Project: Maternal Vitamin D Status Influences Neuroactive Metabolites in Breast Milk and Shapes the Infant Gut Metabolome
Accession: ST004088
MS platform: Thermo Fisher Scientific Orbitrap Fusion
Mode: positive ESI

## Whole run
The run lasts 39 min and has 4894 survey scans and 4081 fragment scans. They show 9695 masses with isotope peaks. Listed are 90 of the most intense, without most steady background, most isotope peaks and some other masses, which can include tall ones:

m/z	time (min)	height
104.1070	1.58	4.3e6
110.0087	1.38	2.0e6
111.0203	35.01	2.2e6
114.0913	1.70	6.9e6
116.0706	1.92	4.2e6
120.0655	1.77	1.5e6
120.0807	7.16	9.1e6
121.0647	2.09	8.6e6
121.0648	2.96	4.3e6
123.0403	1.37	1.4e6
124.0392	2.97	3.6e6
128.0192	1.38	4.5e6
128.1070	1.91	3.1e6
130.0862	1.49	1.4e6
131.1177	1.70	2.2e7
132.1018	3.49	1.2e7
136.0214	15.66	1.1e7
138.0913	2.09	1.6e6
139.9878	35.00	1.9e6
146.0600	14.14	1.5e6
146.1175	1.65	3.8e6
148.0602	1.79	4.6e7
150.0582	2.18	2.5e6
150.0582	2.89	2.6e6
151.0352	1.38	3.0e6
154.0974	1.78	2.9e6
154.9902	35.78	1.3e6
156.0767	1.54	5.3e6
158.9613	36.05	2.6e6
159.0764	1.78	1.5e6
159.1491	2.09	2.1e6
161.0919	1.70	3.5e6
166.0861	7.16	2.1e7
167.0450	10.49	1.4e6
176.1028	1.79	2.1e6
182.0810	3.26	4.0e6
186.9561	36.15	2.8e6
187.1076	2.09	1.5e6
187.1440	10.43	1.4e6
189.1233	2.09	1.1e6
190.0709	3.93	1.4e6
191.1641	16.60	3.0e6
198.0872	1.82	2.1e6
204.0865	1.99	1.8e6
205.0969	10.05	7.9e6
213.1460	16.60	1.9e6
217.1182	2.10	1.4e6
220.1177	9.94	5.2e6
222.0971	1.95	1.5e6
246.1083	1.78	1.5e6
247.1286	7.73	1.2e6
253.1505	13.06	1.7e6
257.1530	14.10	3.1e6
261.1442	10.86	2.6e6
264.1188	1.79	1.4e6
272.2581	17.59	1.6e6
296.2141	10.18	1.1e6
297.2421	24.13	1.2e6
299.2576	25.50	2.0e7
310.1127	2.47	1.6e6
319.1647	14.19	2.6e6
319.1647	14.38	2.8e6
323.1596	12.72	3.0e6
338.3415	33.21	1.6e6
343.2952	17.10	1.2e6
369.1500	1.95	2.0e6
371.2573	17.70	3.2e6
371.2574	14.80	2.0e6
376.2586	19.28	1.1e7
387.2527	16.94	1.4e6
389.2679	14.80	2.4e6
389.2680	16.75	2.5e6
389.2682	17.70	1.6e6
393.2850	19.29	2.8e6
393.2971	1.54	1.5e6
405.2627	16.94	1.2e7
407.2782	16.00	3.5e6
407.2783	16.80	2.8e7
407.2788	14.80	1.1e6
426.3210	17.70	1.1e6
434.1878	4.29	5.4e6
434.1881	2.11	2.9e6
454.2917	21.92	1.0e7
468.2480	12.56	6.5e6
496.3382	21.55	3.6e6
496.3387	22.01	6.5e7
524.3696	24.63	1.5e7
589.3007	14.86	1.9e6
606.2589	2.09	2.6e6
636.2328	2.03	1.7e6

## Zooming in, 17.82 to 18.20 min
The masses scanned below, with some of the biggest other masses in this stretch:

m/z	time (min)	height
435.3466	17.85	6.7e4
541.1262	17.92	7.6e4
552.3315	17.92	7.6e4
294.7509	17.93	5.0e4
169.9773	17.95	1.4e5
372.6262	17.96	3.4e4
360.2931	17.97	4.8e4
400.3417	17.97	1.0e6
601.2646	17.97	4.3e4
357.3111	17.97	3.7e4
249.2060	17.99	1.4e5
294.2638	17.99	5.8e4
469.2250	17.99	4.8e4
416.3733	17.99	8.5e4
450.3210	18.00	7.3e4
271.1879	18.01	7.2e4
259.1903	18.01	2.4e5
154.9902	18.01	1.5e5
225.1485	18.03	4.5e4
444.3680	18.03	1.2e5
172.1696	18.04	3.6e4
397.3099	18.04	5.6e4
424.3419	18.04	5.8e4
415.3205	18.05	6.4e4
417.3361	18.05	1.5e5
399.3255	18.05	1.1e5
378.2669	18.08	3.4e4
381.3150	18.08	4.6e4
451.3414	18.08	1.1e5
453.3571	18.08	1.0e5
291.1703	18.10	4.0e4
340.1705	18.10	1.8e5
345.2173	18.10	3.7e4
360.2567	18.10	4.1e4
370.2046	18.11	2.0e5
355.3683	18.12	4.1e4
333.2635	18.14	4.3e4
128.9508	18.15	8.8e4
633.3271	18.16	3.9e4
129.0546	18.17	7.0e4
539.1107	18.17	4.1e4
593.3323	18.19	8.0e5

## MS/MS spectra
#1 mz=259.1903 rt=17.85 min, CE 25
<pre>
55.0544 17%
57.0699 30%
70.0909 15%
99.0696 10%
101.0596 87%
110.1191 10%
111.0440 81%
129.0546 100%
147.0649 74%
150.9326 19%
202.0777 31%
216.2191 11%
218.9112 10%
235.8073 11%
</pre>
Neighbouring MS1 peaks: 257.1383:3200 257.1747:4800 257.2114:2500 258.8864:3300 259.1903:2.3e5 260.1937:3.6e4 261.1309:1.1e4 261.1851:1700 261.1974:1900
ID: [M+H]+ of C14H26O4; probably Mono(2-ethylhexyl) adipate, CCCCC(CC)COC(=O)CCCCC(=O)O or a near isomer. (p = 0.80).
Fragment ions:
  147.0649: C6H11O4+
  129.0546: C6H9O3+
  111.0440: C6H7O2+
  101.0596: C5H9O2+
  57.0699: C4H9+
  55.0544: C4H7+
Possible structures for C14H26O4 [M+H]+ (probability):
  Mono(2-ethylhexyl) adipate, CCCCC(CC)COC(=O)CCCCC(=O)O, p=20%
  Diisobutyl adipate, CC(C)COC(=O)CCCCC(=O)OCC(C)C, p=4%
  something else, p=76%

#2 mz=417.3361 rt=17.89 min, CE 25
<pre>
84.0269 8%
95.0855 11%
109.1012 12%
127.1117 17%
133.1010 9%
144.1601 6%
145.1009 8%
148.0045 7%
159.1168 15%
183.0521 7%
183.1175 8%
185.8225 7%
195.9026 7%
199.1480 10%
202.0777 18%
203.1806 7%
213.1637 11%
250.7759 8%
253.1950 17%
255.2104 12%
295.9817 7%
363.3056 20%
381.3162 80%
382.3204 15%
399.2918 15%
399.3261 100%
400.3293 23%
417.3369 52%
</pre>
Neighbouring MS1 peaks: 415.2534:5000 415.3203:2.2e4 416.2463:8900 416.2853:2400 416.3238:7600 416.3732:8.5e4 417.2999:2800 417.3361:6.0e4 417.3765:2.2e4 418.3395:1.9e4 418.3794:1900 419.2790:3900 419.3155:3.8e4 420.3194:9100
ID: The ion is C27H45O3+. (p = 1.00). Class: Steroids and steroid derivatives.
Fragment ions:
  417.3369: precursor
  399.3261: C27H43O2+ (H2O lost)
  381.3162: C27H41O+ (2 H2O lost)
  363.3056: C27H39+ (3 H2O lost)
  255.2104: C19H27+
  213.1637: C16H21+
  199.1480: C15H19+
  183.1175: C14H15+
  159.1168: C12H15+
  145.1009: C11H13+
  133.1010: C10H13+
  127.1117: C8H15O+
  109.1012: C8H13+
  95.0855: C7H11+

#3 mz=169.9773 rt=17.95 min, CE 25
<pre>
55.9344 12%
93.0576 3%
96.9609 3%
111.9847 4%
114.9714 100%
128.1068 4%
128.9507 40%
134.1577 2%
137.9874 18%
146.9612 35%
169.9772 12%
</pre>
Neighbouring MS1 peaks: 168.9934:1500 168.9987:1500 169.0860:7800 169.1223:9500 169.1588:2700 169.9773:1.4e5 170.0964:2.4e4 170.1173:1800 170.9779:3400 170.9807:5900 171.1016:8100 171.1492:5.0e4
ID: Likely inorganic or metal-containing ion. (p = 0.80)

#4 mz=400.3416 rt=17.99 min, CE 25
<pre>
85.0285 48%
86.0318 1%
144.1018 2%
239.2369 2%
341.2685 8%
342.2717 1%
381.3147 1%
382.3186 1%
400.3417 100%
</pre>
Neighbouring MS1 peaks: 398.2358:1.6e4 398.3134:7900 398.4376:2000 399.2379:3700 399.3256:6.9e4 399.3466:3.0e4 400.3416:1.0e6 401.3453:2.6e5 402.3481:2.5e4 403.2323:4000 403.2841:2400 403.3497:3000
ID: CAR 16:0, C23H45NO4, [M+H]+; acylcarnitine by its class-specific fragments.
Fragment ions:
  400.3417: precursor
  341.2685: C20H37O4+ (C3H9N lost)
  239.2369: C16H31O+
  144.1018: C7H14NO2+
  85.0285: C4H5O2+

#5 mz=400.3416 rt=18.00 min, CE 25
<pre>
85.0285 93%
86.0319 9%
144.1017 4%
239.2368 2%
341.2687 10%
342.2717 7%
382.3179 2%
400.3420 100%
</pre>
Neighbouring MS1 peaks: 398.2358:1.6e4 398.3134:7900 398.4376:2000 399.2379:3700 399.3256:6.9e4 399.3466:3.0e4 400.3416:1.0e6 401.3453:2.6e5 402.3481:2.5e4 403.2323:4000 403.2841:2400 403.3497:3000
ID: Level 3: CAR 16:0 | C23H45NO4 | [M+H]+.
Fragment ions:
  400.3420: precursor
  341.2687: C20H37O4+ (C3H9N lost)
  85.0285: C4H5O2+

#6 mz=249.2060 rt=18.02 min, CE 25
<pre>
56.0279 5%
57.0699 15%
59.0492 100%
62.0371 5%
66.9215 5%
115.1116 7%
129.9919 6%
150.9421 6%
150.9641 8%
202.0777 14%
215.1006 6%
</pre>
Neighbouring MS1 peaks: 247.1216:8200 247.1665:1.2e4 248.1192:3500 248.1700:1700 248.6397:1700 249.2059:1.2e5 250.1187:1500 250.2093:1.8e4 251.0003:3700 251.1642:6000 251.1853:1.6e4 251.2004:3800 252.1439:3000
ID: Candidate ion formulas, none certain: C13H29O4+ 0.59. If right, neutral C13H28O4, [M+H]+. If C13H29O4+: assigned ions: 115.1116 C7H15O+, 59.0492 C3H7O+, 57.0699 C4H9+. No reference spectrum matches.

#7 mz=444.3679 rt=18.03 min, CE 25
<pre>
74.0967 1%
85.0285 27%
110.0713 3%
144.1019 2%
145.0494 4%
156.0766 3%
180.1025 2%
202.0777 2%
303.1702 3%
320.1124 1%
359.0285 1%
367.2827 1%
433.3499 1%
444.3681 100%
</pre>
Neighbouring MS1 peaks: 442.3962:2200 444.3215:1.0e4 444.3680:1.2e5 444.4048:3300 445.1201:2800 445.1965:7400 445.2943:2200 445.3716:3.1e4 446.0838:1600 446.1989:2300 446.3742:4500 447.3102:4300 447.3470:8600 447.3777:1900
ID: Lipid: CAR 18:0;O (C25H49NO5, [M+H]+). The places of the oxygens and of any double bond are not determined.
Fragment ions:
  444.3681: precursor
  367.2827: C22H39O4+
  180.1025: C10H14NO2+
  145.0494: C6H9O4+
  144.1019: C7H14NO2+
  85.0285: C4H5O2+

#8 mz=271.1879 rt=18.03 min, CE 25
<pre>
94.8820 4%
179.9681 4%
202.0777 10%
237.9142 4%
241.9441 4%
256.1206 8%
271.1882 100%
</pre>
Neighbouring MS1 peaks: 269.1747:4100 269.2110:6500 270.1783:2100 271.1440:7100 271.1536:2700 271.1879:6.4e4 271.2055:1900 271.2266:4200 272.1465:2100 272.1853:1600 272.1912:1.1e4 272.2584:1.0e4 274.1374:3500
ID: The ion is C13H28NaO4+. This ion alone may not settle the call.

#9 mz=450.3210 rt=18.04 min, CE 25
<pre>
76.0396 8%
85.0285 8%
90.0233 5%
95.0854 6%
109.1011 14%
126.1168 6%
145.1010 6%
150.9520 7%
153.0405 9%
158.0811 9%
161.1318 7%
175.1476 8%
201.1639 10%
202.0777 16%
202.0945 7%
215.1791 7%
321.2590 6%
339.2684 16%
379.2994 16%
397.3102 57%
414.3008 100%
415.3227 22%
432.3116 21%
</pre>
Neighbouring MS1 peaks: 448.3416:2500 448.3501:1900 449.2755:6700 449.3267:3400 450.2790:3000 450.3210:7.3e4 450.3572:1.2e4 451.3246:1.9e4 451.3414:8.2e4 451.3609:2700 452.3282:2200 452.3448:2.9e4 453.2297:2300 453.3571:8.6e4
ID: Tentatively glycodeoxycholic acid, CC(CCC(=O)NCC(=O)O)C1CCC2C3CCC4CC(O)CCC4(C)C3CC(O)C12C or a related isomer (C26H43NO5, [M+H]+). (p = 0.58). Class: Steroids and steroid derivatives.
Fragment ions:
  432.3116: C26H42NO4+ (H2O lost)
  414.3008: C26H40NO3+ (2 H2O lost)
  339.2684: C24H35O+
  215.1791: C16H23+
  201.1639: C15H21+
  175.1476: C13H19+
  161.1318: C12H17+
  158.0811: C7H12NO3+
  145.1010: C11H13+
  109.1011: C8H13+
  95.0854: C7H11+
  85.0285: C4H5O2+
  76.0396: C2H6NO2+
Possible structures for C26H43NO5 [M+H]+ (probability):
  glycodeoxycholic acid, CC(CCC(=O)NCC(=O)O)C1CCC2C3CCC4CC(O)CCC4(C)C3CC(O)C12C, p=34%
  something else, p=66%

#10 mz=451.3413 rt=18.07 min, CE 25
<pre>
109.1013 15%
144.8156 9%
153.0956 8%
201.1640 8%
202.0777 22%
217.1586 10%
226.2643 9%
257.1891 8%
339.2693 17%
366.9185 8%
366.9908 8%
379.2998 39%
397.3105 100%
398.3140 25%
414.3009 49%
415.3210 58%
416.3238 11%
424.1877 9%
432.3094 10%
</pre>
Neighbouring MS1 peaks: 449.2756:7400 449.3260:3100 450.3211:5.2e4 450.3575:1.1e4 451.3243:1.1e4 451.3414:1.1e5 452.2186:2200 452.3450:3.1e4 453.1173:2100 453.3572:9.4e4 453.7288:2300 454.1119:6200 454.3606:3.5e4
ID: The ion is C27H47O5+. (p = 0.99).
Fragment ions:
  415.3210: C27H43O3+ (2 H2O lost)
  397.3105: C27H41O2+ (3 H2O lost)
  379.2998: C27H39O+
  339.2693: C24H35O+
  217.1586: C15H21O+
  201.1640: C15H21+
  109.1013: C8H13+

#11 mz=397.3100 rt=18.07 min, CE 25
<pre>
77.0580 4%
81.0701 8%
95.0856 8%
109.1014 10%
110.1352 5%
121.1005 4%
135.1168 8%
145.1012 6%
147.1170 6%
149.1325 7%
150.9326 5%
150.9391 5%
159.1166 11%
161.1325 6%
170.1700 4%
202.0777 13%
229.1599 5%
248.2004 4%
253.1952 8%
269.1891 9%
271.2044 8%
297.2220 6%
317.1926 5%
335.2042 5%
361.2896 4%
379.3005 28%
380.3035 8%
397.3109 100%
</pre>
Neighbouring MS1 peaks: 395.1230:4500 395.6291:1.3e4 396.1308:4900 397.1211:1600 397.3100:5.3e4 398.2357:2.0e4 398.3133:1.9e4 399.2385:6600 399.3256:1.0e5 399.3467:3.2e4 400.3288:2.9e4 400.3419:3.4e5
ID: Elutes with scan 10, whose fragments include this mass, so it may be a piece broken off in the ion source. From this scan alone: The ion is C27H41O2+. (p = 0.96). Class: Steroids and steroid derivatives.
Fragment ions:
  397.3109: precursor
  379.3005: C27H39O+ (H2O lost)
  361.2896: C27H37+ (2 H2O lost)
  297.2220: C21H29O+
  269.1891: C19H25O+
  253.1952: C19H25+
  161.1325: C12H17+
  159.1166: C12H15+
  149.1325: C11H17+
  147.1170: C11H15+
  145.1012: C11H13+
  135.1168: C10H15+
  121.1005: C9H13+
  109.1014: C8H13+
  95.0856: C7H11+
  81.0701: C6H9+

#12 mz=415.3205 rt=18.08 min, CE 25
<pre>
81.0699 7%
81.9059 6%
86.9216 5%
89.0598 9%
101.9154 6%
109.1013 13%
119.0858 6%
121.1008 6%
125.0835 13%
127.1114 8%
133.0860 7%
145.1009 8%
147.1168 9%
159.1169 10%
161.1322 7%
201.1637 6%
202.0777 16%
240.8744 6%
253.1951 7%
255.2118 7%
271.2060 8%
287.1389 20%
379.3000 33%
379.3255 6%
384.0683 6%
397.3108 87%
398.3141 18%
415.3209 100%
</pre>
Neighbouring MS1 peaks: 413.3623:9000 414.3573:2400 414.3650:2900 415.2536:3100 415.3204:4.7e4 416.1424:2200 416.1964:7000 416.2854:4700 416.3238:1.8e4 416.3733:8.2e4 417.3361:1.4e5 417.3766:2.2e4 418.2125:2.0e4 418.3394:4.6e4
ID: Comes out with scan 10, whose fragments include this mass, so it may be a piece broken off in the ion source. Without that clue: The ion is C27H43O3+. (p = 0.98). Class: Steroids and steroid derivatives.
Fragment ions:
  415.3209: precursor
  397.3108: C27H41O2+ (H2O lost)
  379.3000: C27H39O+ (2 H2O lost)
  271.2060: C19H27O+
  253.1951: C19H25+
  201.1637: C15H21+
  161.1322: C12H17+
  159.1169: C12H15+
  147.1168: C11H15+
  145.1009: C11H13+
  127.1114: C8H15O+
  121.1008: C9H13+
  119.0858: C9H11+
  109.1013: C8H13+
  81.0699: C6H9+

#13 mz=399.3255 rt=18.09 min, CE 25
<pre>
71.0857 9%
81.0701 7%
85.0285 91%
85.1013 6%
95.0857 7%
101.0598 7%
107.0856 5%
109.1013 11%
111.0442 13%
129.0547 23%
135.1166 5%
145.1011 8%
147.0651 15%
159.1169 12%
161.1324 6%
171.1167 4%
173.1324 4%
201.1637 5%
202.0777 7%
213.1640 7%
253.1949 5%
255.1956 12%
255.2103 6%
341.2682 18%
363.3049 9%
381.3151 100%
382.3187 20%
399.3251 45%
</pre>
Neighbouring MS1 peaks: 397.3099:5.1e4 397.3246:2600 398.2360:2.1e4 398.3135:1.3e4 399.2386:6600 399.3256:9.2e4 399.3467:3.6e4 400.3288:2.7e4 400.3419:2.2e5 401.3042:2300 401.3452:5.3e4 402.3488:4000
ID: This mass peaks at the same time as that of scan 2, and together they fit one molecule, C27H44O3, as [M+H]+ there and [M+H-H2O]+ here. So this ion is probably C27H43O2+.
Fragment ions:
  399.3251: precursor
  381.3151: C27H41O+ (H2O lost)
  363.3049: C27H39+ (2 H2O lost)
  255.2103: C19H27+
  253.1949: C19H25+
  213.1640: C16H21+
  201.1637: C15H21+
  173.1324: C13H17+
  171.1167: C13H15+
  161.1324: C12H17+
  159.1169: C12H15+
  145.1011: C11H13+
  135.1166: C10H15+
  111.0442: C6H7O2+
  109.1013: C8H13+
  107.0856: C8H11+
  101.0598: C5H9O2+
  95.0857: C7H11+
  85.1013: C6H13+
  85.0285: C4H5O2+
  81.0701: C6H9+
  71.0857: C5H11+

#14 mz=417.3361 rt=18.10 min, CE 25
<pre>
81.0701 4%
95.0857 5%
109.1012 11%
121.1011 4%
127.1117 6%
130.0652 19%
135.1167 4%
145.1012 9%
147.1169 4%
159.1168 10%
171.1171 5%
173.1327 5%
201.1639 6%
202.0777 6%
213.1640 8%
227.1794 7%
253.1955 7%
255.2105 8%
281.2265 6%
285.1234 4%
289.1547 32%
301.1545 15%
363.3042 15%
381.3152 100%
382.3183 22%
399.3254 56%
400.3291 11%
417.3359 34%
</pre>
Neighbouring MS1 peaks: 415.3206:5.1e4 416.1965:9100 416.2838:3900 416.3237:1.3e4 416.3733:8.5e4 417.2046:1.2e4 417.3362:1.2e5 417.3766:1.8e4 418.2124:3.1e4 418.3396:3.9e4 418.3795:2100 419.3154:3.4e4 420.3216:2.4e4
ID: The ion is C27H45O3+. (p = 1.00).
Fragment ions:
  417.3359: precursor
  399.3254: C27H43O2+ (H2O lost)
  381.3152: C27H41O+ (2 H2O lost)
  363.3042: C27H39+ (3 H2O lost)
  255.2105: C19H27+
  227.1794: C17H23+
  213.1640: C16H21+
  201.1639: C15H21+
  173.1327: C13H17+
  171.1171: C13H15+
  159.1168: C12H15+
  145.1012: C11H13+
  127.1117: C8H15O+
  121.1011: C9H13+
  109.1012: C8H13+
  95.0857: C7H11+
  81.0701: C6H9+

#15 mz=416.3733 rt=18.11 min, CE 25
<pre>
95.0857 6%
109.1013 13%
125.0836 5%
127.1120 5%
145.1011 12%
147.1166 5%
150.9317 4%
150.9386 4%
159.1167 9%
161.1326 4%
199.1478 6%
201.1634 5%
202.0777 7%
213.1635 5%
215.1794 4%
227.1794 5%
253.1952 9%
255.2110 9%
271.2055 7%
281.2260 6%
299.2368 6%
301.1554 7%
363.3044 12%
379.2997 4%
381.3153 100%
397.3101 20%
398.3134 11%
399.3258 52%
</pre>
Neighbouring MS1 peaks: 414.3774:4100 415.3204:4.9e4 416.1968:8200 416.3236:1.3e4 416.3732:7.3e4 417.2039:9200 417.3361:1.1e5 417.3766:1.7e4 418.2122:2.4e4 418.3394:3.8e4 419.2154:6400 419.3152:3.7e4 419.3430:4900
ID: Tentative composition C24H50NO4+. A better scan would help confirm this. Much of the strong signal is not assigned to this ion.

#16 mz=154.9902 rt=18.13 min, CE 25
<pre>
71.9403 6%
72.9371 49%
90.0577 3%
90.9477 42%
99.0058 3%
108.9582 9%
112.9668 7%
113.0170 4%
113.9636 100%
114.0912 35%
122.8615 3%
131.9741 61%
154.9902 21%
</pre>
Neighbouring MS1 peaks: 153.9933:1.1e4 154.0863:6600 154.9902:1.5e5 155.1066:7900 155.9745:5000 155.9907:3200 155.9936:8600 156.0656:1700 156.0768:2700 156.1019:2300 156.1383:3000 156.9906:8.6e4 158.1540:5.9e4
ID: Likely inorganic or metal-containing ion. (p = 0.80)

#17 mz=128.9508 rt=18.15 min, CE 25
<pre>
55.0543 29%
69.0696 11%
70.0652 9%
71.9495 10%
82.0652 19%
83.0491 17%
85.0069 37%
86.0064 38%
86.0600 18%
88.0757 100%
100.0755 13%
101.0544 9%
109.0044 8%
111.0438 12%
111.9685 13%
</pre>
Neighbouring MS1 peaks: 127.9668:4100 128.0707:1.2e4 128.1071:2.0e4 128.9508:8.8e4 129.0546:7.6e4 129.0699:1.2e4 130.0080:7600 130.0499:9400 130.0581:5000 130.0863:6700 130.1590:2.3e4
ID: No formula scored well. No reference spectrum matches. The spectrum may be mixed.

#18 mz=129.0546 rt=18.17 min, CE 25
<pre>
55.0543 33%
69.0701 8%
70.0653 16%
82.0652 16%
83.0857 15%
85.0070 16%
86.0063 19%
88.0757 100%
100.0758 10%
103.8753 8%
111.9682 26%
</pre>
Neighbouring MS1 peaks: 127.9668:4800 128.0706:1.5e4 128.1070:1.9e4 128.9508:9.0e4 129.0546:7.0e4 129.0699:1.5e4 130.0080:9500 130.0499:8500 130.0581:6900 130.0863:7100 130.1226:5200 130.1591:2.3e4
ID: Mass differences fit C2H2O3 to 55.0543. Fragments with one fitting formula: 69.0701 C5H9+, 55.0543 C4H7+. No formula scored well. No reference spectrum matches. The spectrum may be mixed.

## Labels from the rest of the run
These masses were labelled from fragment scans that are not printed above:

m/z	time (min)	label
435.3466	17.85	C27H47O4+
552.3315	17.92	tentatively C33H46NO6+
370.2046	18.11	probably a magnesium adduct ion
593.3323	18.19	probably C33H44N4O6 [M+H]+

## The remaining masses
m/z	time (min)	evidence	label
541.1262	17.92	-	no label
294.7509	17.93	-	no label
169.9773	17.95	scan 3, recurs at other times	probably an inorganic or metal-containing ion (perhaps background, or a peak's tail)
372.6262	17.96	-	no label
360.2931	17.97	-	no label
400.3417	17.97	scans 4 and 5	CAR 16:0, C23H45NO4 [M+H]+
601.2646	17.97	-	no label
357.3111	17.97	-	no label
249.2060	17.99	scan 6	no label
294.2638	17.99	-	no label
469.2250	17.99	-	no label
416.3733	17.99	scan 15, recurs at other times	tentatively C24H50NO4+ (the spectrum may be mixed) (perhaps background, or a peak's tail)
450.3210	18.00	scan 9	tentatively glycodeoxycholic acid or an isomer, C26H43NO5 [M+H]+
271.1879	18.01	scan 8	probably C13H28NaO4+
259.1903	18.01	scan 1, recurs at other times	likely Mono(2-ethylhexyl) adipate or an isomer, C14H26O4 [M+H]+, usually a lab contaminant (perhaps background, or a peak's tail)
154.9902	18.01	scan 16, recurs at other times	probably an inorganic or metal-containing ion (perhaps background, or a peak's tail)
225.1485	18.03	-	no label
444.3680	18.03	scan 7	CAR 18:0;O, C25H49NO5 [M+H]+
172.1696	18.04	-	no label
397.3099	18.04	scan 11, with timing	C27H41O2+, probably an in-source fragment of the molecule that gives 451.3414 (C27H47O5+)
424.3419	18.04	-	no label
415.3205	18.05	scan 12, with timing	C27H43O3+, probably an in-source fragment of the molecule that gives 451.3414 (C27H47O5+)
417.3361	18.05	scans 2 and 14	C27H45O3+, which with 399.3255 and 381.3150 fits [M+H]+ of C27H44O3
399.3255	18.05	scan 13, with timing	probably [M+H-H2O]+ of the molecule that gives 417.3361 (C27H44O3)
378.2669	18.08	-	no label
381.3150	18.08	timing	probably [M+H-2H2O]+ of the molecule that gives 417.3361 (C27H44O3)
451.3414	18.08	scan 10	C27H47O5+
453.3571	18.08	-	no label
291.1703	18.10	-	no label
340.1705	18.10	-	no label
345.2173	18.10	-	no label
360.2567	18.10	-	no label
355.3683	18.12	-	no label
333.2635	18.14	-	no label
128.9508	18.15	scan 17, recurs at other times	no label (perhaps background, or a peak's tail)
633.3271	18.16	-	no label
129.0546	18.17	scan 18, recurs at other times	no label (perhaps background, or a peak's tail)
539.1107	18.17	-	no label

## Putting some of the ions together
- At 18.05 min, 3 masses probably come from one molecule, C27H44O3: 417.3361 [M+H]+, 399.3255 [M+H-H2O]+ and 381.3150 [M+H-2H2O]+.